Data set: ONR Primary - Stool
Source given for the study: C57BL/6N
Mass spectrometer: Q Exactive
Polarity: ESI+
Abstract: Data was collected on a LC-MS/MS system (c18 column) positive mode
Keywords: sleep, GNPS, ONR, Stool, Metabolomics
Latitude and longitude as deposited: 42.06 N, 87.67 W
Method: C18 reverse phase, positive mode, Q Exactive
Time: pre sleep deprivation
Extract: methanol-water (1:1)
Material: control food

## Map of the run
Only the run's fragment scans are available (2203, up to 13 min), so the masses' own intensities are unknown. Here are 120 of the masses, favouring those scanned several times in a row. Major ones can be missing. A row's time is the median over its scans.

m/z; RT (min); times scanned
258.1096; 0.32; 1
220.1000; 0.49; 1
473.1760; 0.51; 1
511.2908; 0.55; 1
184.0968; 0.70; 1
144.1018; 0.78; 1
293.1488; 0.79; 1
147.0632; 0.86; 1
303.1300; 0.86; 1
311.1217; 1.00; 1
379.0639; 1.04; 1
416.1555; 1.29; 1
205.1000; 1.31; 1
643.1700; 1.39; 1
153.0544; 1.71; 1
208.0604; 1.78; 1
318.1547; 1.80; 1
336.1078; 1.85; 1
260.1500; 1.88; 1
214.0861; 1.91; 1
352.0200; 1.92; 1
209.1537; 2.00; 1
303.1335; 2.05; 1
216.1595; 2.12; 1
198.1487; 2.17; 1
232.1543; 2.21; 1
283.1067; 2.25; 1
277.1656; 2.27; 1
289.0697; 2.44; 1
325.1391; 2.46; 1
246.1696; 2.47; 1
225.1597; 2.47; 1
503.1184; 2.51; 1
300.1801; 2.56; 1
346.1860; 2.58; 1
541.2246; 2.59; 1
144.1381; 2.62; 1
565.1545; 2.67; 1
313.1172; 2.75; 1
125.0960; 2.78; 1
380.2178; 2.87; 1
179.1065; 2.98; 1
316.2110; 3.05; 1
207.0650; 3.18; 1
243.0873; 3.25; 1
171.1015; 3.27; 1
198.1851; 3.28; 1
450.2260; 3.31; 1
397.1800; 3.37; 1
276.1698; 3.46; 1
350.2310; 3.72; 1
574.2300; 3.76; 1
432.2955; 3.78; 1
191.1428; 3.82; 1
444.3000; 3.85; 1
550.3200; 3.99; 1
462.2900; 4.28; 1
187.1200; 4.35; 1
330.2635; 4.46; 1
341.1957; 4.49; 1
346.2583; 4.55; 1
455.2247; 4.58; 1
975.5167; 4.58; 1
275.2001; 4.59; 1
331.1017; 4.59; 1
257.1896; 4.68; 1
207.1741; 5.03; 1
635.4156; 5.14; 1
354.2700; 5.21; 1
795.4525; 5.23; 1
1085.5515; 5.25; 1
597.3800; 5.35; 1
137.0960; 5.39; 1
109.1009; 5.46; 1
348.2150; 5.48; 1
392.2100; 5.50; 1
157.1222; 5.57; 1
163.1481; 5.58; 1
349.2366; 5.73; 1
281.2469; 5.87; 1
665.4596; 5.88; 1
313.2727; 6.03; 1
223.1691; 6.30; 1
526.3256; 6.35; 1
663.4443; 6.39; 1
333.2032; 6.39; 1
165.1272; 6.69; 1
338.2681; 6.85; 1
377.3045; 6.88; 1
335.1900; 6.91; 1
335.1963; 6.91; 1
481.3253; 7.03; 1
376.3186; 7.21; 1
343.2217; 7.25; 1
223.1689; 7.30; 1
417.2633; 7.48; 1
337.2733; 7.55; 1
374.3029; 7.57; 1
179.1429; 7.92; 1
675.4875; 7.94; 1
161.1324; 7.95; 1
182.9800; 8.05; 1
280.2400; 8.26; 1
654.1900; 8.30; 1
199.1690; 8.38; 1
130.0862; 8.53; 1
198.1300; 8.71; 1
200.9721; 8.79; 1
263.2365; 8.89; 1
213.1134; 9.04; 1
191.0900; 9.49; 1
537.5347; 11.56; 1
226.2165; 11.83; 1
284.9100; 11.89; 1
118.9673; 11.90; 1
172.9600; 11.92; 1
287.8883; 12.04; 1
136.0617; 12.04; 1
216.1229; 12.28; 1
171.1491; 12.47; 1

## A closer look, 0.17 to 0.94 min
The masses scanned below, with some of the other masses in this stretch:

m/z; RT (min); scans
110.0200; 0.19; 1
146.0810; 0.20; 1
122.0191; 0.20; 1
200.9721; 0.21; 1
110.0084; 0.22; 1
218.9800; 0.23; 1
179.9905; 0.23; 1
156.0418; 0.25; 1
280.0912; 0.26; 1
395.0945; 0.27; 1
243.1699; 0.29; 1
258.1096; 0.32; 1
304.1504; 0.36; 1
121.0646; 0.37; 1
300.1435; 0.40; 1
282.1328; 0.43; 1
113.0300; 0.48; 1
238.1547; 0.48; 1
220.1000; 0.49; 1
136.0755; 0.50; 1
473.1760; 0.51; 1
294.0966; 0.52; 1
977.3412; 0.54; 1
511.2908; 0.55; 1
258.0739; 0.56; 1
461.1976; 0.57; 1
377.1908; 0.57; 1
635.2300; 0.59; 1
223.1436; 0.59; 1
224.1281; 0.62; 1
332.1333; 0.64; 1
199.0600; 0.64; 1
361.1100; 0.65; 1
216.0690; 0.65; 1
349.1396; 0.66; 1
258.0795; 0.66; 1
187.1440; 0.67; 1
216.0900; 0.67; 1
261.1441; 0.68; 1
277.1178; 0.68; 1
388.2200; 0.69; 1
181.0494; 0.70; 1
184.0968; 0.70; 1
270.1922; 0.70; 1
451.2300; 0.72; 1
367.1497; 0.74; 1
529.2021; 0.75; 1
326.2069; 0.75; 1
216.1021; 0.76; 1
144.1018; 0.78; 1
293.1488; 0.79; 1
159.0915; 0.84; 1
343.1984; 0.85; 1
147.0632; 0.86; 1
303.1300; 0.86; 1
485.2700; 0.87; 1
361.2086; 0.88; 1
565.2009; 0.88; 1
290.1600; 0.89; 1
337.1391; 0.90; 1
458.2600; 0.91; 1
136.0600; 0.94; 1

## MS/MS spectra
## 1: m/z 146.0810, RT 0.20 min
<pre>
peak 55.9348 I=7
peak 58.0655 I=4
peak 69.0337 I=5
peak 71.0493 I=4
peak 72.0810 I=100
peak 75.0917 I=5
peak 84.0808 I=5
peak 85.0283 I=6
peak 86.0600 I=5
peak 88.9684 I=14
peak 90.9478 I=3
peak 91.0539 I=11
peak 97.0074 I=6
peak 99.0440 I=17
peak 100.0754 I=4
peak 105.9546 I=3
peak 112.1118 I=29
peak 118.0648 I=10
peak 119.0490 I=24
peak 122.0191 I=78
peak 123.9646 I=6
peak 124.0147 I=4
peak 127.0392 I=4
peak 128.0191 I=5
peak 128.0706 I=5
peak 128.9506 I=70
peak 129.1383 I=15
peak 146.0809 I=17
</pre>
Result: Tentative composition C6H12NO3+. Possibly formed in the source. Much of the strong signal is not assigned to this ion.

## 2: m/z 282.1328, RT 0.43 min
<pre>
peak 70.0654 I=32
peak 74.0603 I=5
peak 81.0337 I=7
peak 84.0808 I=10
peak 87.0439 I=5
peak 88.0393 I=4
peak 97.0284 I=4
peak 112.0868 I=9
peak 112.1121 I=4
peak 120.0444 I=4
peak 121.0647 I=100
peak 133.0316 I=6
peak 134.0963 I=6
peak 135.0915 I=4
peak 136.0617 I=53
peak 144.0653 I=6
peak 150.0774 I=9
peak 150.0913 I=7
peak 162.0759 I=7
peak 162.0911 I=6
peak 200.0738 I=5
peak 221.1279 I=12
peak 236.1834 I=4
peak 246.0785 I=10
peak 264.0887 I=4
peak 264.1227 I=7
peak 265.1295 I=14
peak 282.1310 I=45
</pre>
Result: Ion formula C14H20NO5+; adduct and structure open. A better scan would help confirm this.
Candidates for C14H21NO6 [M+H-H2O]+, with the chance of each:
- OCC1OC(O)(CNCCc2ccc(O)cc2)C(O)C1O (in silico) 0.04
- O=CC(NCCc1ccccc1O)C(O)C(O)C(O)CO 0.03
- O=C(CNCCc1ccc(O)cc1)C(O)C(O)C(O)CO (in silico) 0.03
- something else 0.90
Peaks:
- 70.0654 C4H8N+
- 74.0603 C3H8NO+
- 81.0337 C5H5O+
- 84.0808 C5H10N+
- 87.0439 C4H7O2+
- 88.0393 C3H6NO2+
- 97.0284 C5H5O2+
- 112.1121 C7H14N+
- 120.0444 C7H6NO+
- 121.0647 C8H9O+
- 134.0963 C9H12N+
- 144.0653 C6H10NO3+
- 150.0913 C9H12NO+
- 162.0759 C6H12NO4+
- 162.0911 C10H12NO+
- 264.1227 C14H18NO4+ loss of H2O
- 282.1310 C14H20NO5+ (precursor)

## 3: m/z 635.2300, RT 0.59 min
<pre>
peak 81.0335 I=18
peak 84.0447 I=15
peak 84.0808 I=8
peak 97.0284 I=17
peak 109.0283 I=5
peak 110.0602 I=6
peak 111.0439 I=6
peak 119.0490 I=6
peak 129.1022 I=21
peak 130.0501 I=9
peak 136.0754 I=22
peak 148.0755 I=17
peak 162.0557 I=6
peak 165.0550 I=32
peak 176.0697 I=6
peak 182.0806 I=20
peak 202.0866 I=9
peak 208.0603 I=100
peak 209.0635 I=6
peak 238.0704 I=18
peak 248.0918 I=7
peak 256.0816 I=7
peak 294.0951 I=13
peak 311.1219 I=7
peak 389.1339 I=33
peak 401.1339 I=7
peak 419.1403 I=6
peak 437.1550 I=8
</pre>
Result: Small ions: 136.0754 C8H10NO+, 130.0501 C5H8NO3+, 129.1022 C6H13N2O+, 111.0439 C6H7O2+, 110.0602 C6H8NO+, 109.0283 C6H5O2+, 97.0284 C5H5O2+, 84.0808 C5H10N+, 84.0447 C4H6NO+, 81.0335 C5H5O+. Possible markers: 136.0754 (tyrosine immonium). No formula scored well. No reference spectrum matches.

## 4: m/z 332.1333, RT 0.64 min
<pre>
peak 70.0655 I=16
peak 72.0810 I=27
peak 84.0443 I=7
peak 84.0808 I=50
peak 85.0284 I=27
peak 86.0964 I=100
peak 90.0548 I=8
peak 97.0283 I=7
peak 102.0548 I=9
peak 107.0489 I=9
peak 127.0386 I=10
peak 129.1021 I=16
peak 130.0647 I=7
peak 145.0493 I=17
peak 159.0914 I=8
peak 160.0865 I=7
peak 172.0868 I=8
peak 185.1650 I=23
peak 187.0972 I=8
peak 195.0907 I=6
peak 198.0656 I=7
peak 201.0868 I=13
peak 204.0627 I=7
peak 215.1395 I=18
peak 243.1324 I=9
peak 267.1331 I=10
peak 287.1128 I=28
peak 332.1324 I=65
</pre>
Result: Tentative composition C14H22NO8+.
Peaks:
- 85.0284 C4H5O2+
- 97.0283 C5H5O2+
- 107.0489 C7H7O+
- 127.0386 C6H7O3+
- 145.0493 C6H9O4+
- 187.0972 C9H15O4+
- 287.1128 C13H19O7+ loss of CH3NO
- 332.1324 C14H22NO8+ (precursor)

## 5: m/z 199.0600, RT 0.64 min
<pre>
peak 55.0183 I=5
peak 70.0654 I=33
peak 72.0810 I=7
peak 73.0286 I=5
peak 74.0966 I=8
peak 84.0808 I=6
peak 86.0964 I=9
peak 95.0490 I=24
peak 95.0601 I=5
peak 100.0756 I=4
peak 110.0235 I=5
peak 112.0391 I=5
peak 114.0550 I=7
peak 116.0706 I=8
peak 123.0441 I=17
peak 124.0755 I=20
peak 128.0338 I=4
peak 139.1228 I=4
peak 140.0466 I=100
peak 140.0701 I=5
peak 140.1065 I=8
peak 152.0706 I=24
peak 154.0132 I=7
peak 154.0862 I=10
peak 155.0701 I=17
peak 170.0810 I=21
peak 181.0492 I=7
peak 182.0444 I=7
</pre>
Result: Precursor loses CO2 to 155.0701. Small ions: 155.0701 C8H11O3+, 154.0132 C6H4NO4+, 123.0441 C7H7O2+, 95.0490 C6H7O+, 73.0286 C3H5O2+, 55.0183 C3H3O+. No formula scored well. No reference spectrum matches.

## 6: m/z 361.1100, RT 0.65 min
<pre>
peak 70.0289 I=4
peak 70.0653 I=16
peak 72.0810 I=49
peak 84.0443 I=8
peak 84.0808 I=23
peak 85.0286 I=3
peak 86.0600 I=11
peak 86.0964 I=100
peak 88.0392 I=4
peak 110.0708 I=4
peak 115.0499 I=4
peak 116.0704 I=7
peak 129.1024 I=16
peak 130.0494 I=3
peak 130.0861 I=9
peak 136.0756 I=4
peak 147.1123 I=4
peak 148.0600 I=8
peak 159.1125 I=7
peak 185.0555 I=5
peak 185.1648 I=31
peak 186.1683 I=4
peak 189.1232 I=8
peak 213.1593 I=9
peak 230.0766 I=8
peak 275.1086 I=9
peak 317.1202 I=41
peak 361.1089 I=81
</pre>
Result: Precursor loses CO2 to 317.1202. Small ions: 159.1125 C7H15N2O2+, 130.0861 C6H12NO2+, 129.1024 C6H13N2O+, 116.0704 C5H10NO2+, 86.0964 C5H12N+, 86.0600 C4H8NO+, 84.0808 C5H10N+, 84.0443 C4H6NO+, 72.0810 C4H10N+, 70.0653 C4H8N+. Possible markers: 86.0964 (leucine or isoleucine immonium), 84.0808 (lysine or pipecolate immonium), 70.0653 (proline immonium). Tentative formulas, best first: C11H17N6O8+ 0.17. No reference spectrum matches.

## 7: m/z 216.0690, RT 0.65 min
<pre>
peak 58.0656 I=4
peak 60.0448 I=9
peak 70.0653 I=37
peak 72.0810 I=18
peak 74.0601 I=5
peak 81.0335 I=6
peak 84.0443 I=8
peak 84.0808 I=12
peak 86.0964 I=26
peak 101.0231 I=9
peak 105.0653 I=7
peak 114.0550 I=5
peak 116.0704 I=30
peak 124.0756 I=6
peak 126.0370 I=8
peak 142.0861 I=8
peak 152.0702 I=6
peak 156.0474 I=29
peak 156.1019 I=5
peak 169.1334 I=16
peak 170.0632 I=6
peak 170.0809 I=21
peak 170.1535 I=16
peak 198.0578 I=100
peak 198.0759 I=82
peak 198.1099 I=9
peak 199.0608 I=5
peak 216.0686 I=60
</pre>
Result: Precursor loses H2O to 198.0578, C2H4O2 to 156.0474. Small ions: 170.0809 C8H12NO3+, 156.1019 C8H14NO2+, 152.0702 C8H10NO2+, 142.0861 C7H12NO2+, 124.0756 C7H10NO+, 116.0704 C5H10NO2+, 101.0231 C4H5O3+, 86.0964 C5H12N+, 84.0808 C5H10N+, 84.0443 C4H6NO+, 81.0335 C5H5O+, 74.0601 C3H8NO+, 72.0810 C4H10N+, 70.0653 C4H8N+, 60.0448 C2H6NO+. Possible markers: 86.0964 (leucine or isoleucine immonium), 70.0653 (proline immonium). No formula scored well. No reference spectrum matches.

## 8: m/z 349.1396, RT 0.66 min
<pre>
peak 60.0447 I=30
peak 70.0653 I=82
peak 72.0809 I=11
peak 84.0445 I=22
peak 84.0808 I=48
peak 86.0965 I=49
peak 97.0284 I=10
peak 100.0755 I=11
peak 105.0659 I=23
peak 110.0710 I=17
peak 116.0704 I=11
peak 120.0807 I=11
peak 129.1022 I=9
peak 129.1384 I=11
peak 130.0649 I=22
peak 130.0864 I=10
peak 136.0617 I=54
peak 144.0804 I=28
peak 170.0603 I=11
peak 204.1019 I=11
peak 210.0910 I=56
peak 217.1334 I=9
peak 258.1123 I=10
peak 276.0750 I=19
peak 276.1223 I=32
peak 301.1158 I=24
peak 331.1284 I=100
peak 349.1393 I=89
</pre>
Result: Tentative composition C17H21N2O6+. A better scan would help confirm this.
Peaks:
- 60.0447 C2H6NO+
- 70.0653 C4H8N+
- 72.0809 C4H10N+
- 84.0445 C4H6NO+
- 84.0808 C5H10N+
- 86.0965 C5H12N+
- 97.0284 C5H5O2+
- 100.0755 C5H10NO+
- 105.0659 C3H9N2O2+
- 116.0704 C5H10NO2+
- 120.0807 C8H10N+
- 129.1022 C6H13N2O+
- 130.0649 C9H8N+
- 130.0864 C6H12NO2+
- 144.0804 C10H10N+
- 170.0603 C11H8NO+
- 204.1019 C12H14NO2+
- 210.0910 C14H12NO+
- 217.1334 C13H17N2O+
- 258.1123 C15H16NO3+ loss of C2H5NO3
- 276.1223 C15H18NO4+ loss of C2H3NO2
- 331.1284 C17H19N2O5+ loss of H2O
- 349.1393 C17H21N2O6+ (precursor)

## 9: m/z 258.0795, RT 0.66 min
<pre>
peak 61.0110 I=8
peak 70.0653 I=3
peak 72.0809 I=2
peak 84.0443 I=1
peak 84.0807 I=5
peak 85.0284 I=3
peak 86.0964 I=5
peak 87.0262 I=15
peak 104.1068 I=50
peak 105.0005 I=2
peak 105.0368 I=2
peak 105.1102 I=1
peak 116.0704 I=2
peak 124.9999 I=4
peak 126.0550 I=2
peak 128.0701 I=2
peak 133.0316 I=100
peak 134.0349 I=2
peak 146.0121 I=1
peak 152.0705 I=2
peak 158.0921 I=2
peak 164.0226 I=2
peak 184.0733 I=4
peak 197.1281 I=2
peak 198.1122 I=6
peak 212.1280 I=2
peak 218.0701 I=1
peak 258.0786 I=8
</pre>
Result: Tentative composition C11H16NO4S+. The call may need more than this one scan.
Peaks:
- 61.0110 C2H5S+
- 84.0807 C5H10N+
- 86.0964 C5H12N+
- 87.0262 C4H7S+
- 133.0316 C5H9O2S+
- 198.1122 C10H16NO3+ loss of COS
- 258.0786 C11H16NO4S+ (precursor)

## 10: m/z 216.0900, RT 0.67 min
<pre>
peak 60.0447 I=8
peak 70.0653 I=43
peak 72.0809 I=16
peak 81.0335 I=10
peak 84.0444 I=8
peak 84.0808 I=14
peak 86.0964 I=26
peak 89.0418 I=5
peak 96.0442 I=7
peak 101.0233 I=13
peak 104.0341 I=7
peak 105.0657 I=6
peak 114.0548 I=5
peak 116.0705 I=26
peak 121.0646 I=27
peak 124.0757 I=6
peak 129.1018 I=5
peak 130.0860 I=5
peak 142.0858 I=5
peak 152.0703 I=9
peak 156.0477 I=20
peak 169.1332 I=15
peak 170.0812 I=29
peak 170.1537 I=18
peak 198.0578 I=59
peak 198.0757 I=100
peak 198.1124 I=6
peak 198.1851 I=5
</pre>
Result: Small ions: 124.0757 C7H10NO+, 121.0646 C8H9O+, 96.0442 C5H6NO+, 86.0964 C5H12N+, 84.0808 C5H10N+, 84.0444 C4H6NO+, 81.0335 C5H5O+, 72.0809 C4H10N+, 70.0653 C4H8N+, 60.0447 C2H6NO+. Possible markers: 86.0964 (leucine or isoleucine immonium), 70.0653 (proline immonium). No formula scored well. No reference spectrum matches.

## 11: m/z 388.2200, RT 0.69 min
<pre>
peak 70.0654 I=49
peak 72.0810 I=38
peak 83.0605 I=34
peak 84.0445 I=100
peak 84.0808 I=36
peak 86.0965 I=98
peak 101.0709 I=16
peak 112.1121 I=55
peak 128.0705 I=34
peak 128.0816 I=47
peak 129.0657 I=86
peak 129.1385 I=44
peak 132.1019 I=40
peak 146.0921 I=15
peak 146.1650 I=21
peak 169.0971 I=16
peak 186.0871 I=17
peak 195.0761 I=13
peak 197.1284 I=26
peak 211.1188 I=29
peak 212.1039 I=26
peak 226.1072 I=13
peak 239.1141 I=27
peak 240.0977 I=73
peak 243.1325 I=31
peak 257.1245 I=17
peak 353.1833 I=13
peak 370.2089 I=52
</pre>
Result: [M+H]+ of C16H29N5O6; a weak lead is Gln-Gln-Leu, CC(C)CC(NC(=O)C(CCC(N)=O)NC(=O)C(N)CCC(N)=O)C(=O)O or something close to it. Class: Polypeptides.
Candidates for C16H29N5O6 [M+H]+, with the chance of each:
- Gln-Gln-Leu, CC(C)CC(NC(=O)C(CCC(N)=O)NC(=O)C(N)CCC(N)=O)C(=O)O 0.43
- Gln-Gln-Ile, CCC(C)C(NC(=O)C(CCC(N)=O)NC(=O)C(N)CCC(N)=O)C(=O)O 0.10
- something else 0.47
Peaks:
- 70.0654 C4H8N+
- 72.0810 C4H10N+
- 83.0605 C4H7N2+
- 84.0445 C4H6NO+
- 84.0808 C5H10N+
- 86.0965 C5H12N+
- 101.0709 C4H9N2O+
- 112.1121 C7H14N+
- 128.0705 C6H10NO2+
- 128.0816 C5H10N3O+
- 129.0657 C5H9N2O2+
- 129.1385 C7H17N2+
- 132.1019 C6H14NO2+
- 146.0921 C5H12N3O2+
- 146.1650 C7H20N3+
- 169.0971 C8H13N2O2+
- 186.0871 C7H12N3O3+
- 195.0761 C9H11N2O3+
- 197.1284 C10H17N2O2+
- 211.1188 C9H15N4O2+
- 212.1039 C11H16O4+•
- 226.1072 C11H16NO4+
- 239.1141 C10H15N4O3+
- 240.0977 C10H14N3O4+
- 243.1325 C9H17N5O3+•
- 257.1245 C10H17N4O4+
- 370.2089 C16H28N5O5+ loss of H2O

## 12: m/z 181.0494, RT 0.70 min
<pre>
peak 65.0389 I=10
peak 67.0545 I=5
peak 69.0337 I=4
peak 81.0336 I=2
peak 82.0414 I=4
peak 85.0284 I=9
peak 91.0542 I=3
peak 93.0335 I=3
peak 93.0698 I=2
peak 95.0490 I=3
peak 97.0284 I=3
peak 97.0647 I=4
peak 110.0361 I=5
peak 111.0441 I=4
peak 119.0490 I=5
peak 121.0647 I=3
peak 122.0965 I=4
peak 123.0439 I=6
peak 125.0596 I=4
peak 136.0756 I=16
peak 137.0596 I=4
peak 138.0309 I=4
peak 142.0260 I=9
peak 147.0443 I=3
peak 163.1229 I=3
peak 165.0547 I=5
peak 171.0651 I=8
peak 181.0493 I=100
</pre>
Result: Precursor loses CO2 to 137.0596, C3H2O3 to 95.0490. Small ions: 125.0596 C7H9O2+, 123.0439 C7H7O2+, 121.0647 C8H9O+, 111.0441 C6H7O2+, 97.0284 C5H5O2+, 95.0490 C6H7O+, 93.0698 C7H9+, 93.0335 C6H5O+, 91.0542 C7H7+, 85.0284 C4H5O2+, 81.0336 C5H5O+, 69.0337 C4H5O+, 67.0545 C5H7+, 65.0389 C5H5+. Possible markers: 91.0542 (benzyl or tropylium). No formula scored well. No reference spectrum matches.

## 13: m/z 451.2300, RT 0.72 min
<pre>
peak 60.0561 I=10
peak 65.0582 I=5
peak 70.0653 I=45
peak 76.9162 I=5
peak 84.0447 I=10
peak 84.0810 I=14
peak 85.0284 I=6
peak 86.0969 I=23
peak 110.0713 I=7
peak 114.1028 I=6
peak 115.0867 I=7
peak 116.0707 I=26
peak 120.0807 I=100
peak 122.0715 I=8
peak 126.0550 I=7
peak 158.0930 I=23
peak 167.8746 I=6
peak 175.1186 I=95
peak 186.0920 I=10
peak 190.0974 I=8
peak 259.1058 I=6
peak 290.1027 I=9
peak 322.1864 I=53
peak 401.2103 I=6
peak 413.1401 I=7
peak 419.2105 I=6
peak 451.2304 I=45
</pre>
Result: C20H31N6O6+; most likely C20H30N6O6 as [M+H]+. No structure assigned.
Candidates for C20H30N6O6 [M+H]+, with the chance of each:
- Glu-Phe-Arg, NC(N)=NCCCC(NC(=O)C(Cc1ccccc1)NC(=O)C(N)CCC(=O)O)C(=O)O 0.10
- N=C(N)NCCCC(NC(=O)C(Cc1ccccc1)NC(=O)CCC(N)C(=O)O)C(=O)O (in silico) 0.04
- something else 0.86
Peaks:
- 70.0653 C4H8N+
- 84.0447 C4H6NO+
- 84.0810 C5H10N+
- 85.0284 C4H5O2+
- 86.0969 C5H12N+
- 110.0713 C5H8N3+
- 114.1028 C5H12N3+
- 115.0867 C5H11N2O+
- 116.0707 C5H10NO2+
- 120.0807 C8H10N+
- 122.0715 C6H8N3+
- 126.0550 C6H8NO2+
- 158.0930 C6H12N3O2+
- 175.1186 C6H15N4O2+
- 186.0920 C12H12NO+
- 190.0974 C10H12N3O+
- 290.1027 C15H16NO5+
- 322.1864 C15H24N5O3+
- 451.2304 C20H31N6O6+ (precursor)

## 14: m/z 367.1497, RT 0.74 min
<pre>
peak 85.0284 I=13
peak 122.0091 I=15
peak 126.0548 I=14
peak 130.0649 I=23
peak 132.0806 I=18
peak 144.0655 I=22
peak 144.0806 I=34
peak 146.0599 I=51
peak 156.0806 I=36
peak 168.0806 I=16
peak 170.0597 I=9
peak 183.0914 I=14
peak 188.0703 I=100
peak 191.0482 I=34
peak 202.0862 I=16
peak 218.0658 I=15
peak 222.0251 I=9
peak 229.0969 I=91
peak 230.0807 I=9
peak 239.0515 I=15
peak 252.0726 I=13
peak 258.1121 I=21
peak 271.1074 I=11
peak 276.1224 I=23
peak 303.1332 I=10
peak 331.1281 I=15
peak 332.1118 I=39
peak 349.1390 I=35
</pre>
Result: [M+H]+ of C17H22N2O7. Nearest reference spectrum 1-beta-D-Glucopyranosyl-L-tryptophan, NC(Cc1cn(C2OC(CO)C(O)C(O)C2O)c2ccccc12)C(=O)O; the fit is partial, so an isomer is as likely.
Peaks:
- 85.0284 C4H5O2+
- 130.0649 C9H8N+
- 132.0806 C9H10N+
- 144.0806 C10H10N+
- 146.0599 C9H8NO+
- 156.0806 C11H10N+
- 168.0806 C12H10N+
- 170.0597 C11H8NO+
- 183.0914 C12H11N2+
- 188.0703 C11H10NO2+
- 202.0862 C12H12NO2+
- 218.0658 C8H12NO6+
- 229.0969 C13H13N2O2+
- 230.0807 C13H12NO3+
- 258.1121 C15H16NO3+
- 276.1224 C15H18NO4+ loss of C2H5NO3
- 303.1332 C16H19N2O4+ loss of CH2O2 + H2O
- 332.1118 C17H18NO6+ loss of H2O + NH3

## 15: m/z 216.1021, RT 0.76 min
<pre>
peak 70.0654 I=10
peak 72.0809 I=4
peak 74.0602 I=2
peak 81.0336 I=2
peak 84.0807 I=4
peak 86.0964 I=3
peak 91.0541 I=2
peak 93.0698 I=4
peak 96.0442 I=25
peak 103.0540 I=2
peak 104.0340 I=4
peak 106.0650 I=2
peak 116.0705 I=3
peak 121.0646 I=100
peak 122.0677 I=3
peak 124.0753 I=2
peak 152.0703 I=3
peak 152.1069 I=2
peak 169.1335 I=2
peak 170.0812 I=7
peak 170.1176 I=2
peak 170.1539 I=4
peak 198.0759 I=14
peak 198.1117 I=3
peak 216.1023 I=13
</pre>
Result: C13H14NO2+; most likely C13H13NO2 as [M+H]+. No structure assigned.
Candidates for C13H14NO2 [M]+, with the chance of each:
- Oc1ccc(CC[n+]2cccc(O)c2)cc1 (in silico) 0.19
- something else 0.81
Peaks:
- 70.0654 C4H8N+
- 84.0807 C5H10N+
- 96.0442 C5H6NO+
- 121.0646 C8H9O+ loss of C5H5NO
- 216.1023 C13H14NO2+ (precursor)

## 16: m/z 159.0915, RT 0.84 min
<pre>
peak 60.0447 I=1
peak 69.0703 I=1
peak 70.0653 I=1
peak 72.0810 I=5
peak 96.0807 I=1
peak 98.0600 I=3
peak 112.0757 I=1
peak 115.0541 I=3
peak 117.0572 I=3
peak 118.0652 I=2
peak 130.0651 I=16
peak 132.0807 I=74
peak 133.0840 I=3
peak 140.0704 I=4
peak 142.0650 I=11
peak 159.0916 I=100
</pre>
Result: C10H11N2+; most likely C10H10N2 as [M+H]+. No structure assigned.
Candidates for C10H10N2 [M+H]+, with the chance of each:
- 1,2,3,4-tetrahydropyrrolo[2,3-b]indole, c1ccc2c3c([nH]c2c1)NCC3 0.15
- something else 0.85
Peaks:
- 115.0541 C9H7+ loss of CH4N2
- 130.0651 C9H8N+ loss of CH3N
- 132.0807 C9H10N+ loss of HCN
- 142.0650 C10H8N+ loss of NH3
- 159.0916 C10H11N2+ (precursor)

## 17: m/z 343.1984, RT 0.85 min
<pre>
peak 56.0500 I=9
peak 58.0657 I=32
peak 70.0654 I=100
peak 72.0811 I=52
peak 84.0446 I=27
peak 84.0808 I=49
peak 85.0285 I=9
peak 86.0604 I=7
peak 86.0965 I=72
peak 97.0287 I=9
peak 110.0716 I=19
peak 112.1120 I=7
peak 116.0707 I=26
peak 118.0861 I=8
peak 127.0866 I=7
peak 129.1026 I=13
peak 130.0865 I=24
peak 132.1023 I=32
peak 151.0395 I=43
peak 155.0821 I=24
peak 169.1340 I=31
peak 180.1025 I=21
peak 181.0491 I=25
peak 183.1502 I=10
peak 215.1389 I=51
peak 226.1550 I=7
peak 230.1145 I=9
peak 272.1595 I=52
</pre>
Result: Small ions: 169.1340 C9H17N2O+, 132.1023 C6H14NO2+, 130.0865 C6H12NO2+, 129.1026 C6H13N2O+, 127.0866 C6H11N2O+, 118.0861 C5H12NO2+, 116.0707 C5H10NO2+, 112.1120 C7H14N+, 97.0287 C5H5O2+, 86.0965 C5H12N+, 86.0604 C4H8NO+, 85.0285 C4H5O2+, 84.0808 C5H10N+, 84.0446 C4H6NO+, 72.0811 C4H10N+, 70.0654 C4H8N+, 58.0657 C3H8N+, 56.0500 C3H6N+. Possible markers: 86.0965 (leucine or isoleucine immonium), 84.0808 (lysine or pipecolate immonium), 84.0446 (glutamate or glutamine fragment). No formula scored well. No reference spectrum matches.

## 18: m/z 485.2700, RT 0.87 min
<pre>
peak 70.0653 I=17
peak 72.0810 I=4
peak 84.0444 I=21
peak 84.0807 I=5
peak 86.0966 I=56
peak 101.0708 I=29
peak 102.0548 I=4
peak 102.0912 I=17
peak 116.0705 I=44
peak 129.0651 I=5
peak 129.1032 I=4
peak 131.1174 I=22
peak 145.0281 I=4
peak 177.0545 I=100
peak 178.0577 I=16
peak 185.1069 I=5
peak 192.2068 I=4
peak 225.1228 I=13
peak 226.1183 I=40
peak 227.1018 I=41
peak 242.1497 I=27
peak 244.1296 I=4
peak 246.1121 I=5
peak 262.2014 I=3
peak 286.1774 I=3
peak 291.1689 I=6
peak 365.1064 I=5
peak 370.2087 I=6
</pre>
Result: Small ions: 116.0705 C5H10NO2+, 102.0912 C5H12NO+, 101.0708 C4H9N2O+, 86.0966 C5H12N+, 84.0444 C4H6NO+, 70.0653 C4H8N+. Possible markers: 86.0966 (leucine or isoleucine immonium), 84.0444 (glutamate or glutamine fragment), 70.0653 (proline immonium). No formula scored well. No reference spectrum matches.

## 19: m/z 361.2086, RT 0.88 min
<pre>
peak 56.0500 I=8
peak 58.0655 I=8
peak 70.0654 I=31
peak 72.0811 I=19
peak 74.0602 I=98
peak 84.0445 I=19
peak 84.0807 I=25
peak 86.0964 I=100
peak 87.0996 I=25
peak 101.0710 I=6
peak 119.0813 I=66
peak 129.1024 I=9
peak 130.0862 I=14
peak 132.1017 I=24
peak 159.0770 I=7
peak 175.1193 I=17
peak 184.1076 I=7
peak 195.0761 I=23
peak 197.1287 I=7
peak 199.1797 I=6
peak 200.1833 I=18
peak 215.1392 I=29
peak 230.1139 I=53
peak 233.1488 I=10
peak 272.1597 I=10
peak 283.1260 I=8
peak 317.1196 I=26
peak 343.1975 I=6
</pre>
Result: C15H29N4O6+; most likely C15H28N4O6 as [M+H]+. No structure assigned.
Peaks:
- 56.0500 C3H6N+
- 58.0655 C3H8N+
- 70.0654 C4H8N+
- 72.0811 C4H10N+
- 74.0602 C3H8NO+
- 84.0445 C4H6NO+
- 84.0807 C5H10N+
- 86.0964 C5H12N+
- 101.0710 C4H9N2O+
- 119.0813 C4H11N2O2+
- 129.1024 C6H13N2O+
- 130.0862 C6H12NO2+
- 132.1017 C6H14NO2+
- 159.0770 C6H11N2O3+
- 175.1193 C6H15N4O2+
- 184.1076 C8H14N3O2+
- 195.0761 C9H11N2O3+
- 197.1287 C10H17N2O2+
- 199.1797 C11H23N2O+
- 215.1392 C10H19N2O3+
- 230.1139 C9H16N3O4+
- 233.1488 C10H21N2O4+
- 272.1597 C12H22N3O4+ loss of C3H7NO2
- 343.1975 C15H27N4O5+ loss of H2O

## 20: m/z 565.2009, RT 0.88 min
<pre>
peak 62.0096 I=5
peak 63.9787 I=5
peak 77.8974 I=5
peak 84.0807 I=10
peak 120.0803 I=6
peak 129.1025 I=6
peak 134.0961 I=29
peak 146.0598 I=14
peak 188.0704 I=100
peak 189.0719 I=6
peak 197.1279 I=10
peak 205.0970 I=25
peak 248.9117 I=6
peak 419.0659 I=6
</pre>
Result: Small ions: 134.0961 C9H12N+, 129.1025 C6H13N2O+, 120.0803 C8H10N+, 84.0807 C5H10N+. No formula scored well. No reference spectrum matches.

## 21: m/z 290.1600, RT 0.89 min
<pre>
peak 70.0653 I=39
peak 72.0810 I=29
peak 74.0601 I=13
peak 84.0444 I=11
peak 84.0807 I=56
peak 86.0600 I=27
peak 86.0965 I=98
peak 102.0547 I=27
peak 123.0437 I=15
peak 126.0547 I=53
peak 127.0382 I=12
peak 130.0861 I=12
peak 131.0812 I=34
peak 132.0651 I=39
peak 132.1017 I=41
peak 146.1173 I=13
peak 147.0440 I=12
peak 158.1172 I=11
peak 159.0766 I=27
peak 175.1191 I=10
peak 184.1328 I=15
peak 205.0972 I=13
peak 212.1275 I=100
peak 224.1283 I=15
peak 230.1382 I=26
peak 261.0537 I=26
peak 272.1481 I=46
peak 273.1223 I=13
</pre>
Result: Tentative composition C13H24NO6+.
Peaks:
- 70.0653 C4H8N+
- 72.0810 C4H10N+
- 74.0601 C3H8NO+
- 84.0444 C4H6NO+
- 84.0807 C5H10N+
- 86.0600 C4H8NO+
- 86.0965 C5H12N+
- 102.0547 C4H8NO2+
- 123.0437 C7H7O2+
- 126.0547 C6H8NO2+
- 127.0382 C6H7O3+
- 130.0861 C6H12NO2+
- 132.0651 C5H10NO3+
- 132.1017 C6H14NO2+
- 146.1173 C7H16NO2+
- 147.0440 C9H7O2+
- 158.1172 C8H16NO2+
- 184.1328 C10H18NO2+
- 212.1275 C11H18NO3+ loss of C2H6O3
- 224.1283 C12H18NO3+
- 230.1382 C11H20NO4+ loss of C2H4O2
- 272.1481 C13H22NO5+ loss of H2O

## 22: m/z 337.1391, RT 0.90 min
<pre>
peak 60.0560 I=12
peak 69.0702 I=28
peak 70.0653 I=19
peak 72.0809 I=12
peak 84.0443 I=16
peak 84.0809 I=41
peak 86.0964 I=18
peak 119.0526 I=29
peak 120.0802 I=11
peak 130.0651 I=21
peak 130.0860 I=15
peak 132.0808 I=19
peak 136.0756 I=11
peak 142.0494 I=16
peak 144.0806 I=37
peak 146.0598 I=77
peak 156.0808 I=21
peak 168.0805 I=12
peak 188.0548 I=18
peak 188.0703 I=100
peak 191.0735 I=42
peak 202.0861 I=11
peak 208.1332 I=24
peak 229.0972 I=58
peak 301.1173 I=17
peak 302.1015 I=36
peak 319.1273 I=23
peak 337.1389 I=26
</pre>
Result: C16H21N2O6+; most likely C16H20N2O6 as [M+H]+. No structure assigned.
Peaks:
- 69.0702 C5H9+
- 70.0653 C4H8N+
- 72.0809 C4H10N+
- 84.0443 C4H6NO+
- 84.0809 C5H10N+
- 86.0964 C5H12N+
- 120.0802 C8H10N+
- 130.0651 C9H8N+
- 130.0860 C6H12NO2+
- 132.0808 C9H10N+
- 136.0756 C8H10NO+
- 142.0494 C6H8NO3+
- 144.0806 C10H10N+
- 146.0598 C9H8NO+
- 156.0808 C11H10N+
- 168.0805 C12H10N+
- 188.0548 C7H10NO5+
- 188.0703 C11H10NO2+
- 191.0735 C14H9N+•
- 202.0861 C12H12NO2+
- 208.1332 C12H18NO2+
- 229.0972 C13H13N2O2+
- 301.1173 C16H17N2O4+ loss of 2 H2O
- 302.1015 C16H16NO5+ loss of H2O + NH3
- 337.1389 C16H21N2O6+ (precursor)

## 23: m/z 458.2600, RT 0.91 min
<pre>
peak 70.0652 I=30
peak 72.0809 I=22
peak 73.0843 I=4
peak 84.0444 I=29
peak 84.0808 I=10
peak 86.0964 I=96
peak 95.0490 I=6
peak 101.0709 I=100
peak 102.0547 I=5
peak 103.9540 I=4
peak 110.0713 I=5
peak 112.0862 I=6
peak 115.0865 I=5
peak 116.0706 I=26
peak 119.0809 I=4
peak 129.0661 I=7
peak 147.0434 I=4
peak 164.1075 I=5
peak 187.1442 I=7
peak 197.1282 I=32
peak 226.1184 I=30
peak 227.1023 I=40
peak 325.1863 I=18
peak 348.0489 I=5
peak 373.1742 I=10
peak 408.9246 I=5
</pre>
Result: C20H36N5O7+; most likely C20H35N5O7 as [M+H]+. No structure assigned.
Candidates for C20H35N5O7 [M+H]+, with the chance of each:
- CC(C)CC(N)C(=O)NC(C(=O)NC(CCC(N)=O)C(=O)N1CCCC1C(=O)O)C(C)O (in silico) 0.07
- CCC(C)C(N)C(=O)NC(C(=O)NC(CCC(N)=O)C(=O)N1CCCC1C(=O)O)C(C)O (in silico) 0.04
- something else 0.89
Peaks:
- 70.0652 C4H8N+
- 72.0809 C4H10N+
- 84.0444 C4H6NO+
- 84.0808 C5H10N+
- 86.0964 C5H12N+
- 95.0490 C6H7O+
- 101.0709 C4H9N2O+
- 102.0547 C4H8NO2+
- 110.0713 C5H8N3+
- 112.0862 C5H10N3+
- 115.0865 C5H11N2O+
- 116.0706 C5H10NO2+
- 119.0809 C4H11N2O2+
- 129.0661 C5H9N2O2+
- 147.0434 C9H7O2+
- 164.1075 C10H14NO+
- 187.1442 C9H19N2O2+
- 197.1282 C10H17N2O2+
- 226.1184 C10H16N3O3+
- 227.1023 C10H15N2O4+
- 325.1863 C15H25N4O4+

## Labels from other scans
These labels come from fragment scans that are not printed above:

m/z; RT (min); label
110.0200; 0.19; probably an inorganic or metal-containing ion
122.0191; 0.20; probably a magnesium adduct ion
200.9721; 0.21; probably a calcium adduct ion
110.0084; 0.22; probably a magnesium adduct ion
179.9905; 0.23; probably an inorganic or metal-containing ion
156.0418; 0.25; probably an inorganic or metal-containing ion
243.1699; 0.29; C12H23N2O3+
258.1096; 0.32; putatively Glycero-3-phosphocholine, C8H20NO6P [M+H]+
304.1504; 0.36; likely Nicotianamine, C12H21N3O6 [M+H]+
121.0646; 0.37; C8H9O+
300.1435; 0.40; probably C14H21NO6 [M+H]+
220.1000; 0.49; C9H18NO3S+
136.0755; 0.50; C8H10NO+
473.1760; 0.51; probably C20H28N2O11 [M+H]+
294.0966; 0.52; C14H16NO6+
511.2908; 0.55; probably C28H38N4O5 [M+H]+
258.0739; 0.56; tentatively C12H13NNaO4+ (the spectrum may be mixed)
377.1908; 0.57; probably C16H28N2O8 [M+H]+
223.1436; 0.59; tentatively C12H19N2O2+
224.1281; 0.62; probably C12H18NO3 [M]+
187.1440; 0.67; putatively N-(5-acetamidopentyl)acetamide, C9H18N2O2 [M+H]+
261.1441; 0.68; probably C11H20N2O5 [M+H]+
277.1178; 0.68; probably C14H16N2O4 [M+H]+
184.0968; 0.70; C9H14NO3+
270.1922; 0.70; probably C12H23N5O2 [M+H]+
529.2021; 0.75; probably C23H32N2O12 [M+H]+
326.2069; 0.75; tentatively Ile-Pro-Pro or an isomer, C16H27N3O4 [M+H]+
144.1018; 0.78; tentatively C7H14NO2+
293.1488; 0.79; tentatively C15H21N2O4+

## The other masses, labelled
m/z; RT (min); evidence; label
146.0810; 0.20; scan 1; tentatively C6H12NO3+ (the spectrum may be mixed)
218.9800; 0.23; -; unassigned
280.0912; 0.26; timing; probably [M+Na]+ of the molecule that gives 258.1096 (putatively Glycero-3-phosphocholine)
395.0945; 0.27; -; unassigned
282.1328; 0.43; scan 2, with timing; probably [M+H-H2O]+ of the molecule that gives 300.1435 (C14H21NO6)
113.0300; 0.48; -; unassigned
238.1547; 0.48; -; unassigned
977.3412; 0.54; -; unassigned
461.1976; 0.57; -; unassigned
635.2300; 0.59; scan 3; unassigned
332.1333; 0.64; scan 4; tentatively C14H22NO8+
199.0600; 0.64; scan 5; unassigned
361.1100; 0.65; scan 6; unassigned
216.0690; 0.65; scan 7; unassigned
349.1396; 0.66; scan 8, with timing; probably [M+H-H2O]+ of the molecule that gives 367.1497 (tentatively 1-beta-D-Glucopyranosyl-L-tryptophan or an isomer)
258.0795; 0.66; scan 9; tentatively C11H16NO4S+
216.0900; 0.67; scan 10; unassigned
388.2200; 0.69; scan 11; tentatively Gln-Gln-Leu or an isomer, C16H29N5O6 [M+H]+
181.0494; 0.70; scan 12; unassigned
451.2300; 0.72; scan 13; probably C20H30N6O6 [M+H]+
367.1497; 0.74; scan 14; tentatively 1-beta-D-Glucopyranosyl-L-tryptophan or an isomer, C17H22N2O7 [M+H]+
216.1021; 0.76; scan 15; probably C13H13NO2 [M+H]+
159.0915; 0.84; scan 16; probably C10H10N2 [M+H]+
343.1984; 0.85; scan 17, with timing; probably [M+H-H2O]+ of the molecule that gives 361.2086 (C15H28N4O6)
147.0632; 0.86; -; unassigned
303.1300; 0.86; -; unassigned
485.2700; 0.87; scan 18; unassigned
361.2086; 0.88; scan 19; probably C15H28N4O6 [M+H]+
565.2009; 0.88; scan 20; unassigned
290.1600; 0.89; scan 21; tentatively C13H24NO6+
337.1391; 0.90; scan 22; probably C16H20N2O6 [M+H]+
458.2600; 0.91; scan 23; probably C20H35N5O7 [M+H]+
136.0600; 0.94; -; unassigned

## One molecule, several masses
- At 0.32 min, 2 masses probably come from one molecule, putatively Glycero-3-phosphocholine (C8H20NO6P): 258.1096 [M+H]+ and 280.0912 [M+Na]+.
- At 0.40 min, 2 masses probably come from one molecule, C14H21NO6: 300.1435 [M+H]+ and 282.1328 [M+H-H2O]+.
- At 0.74 min, 2 masses probably come from one molecule, tentatively 1-beta-D-Glucopyranosyl-L-tryptophan or an isomer (C17H22N2O7): 367.1497 [M+H]+ and 349.1396 [M+H-H2O]+.
- At 0.88 min, 2 masses probably come from one molecule, C15H28N4O6: 361.2086 [M+H]+ and 343.1984 [M+H-H2O]+.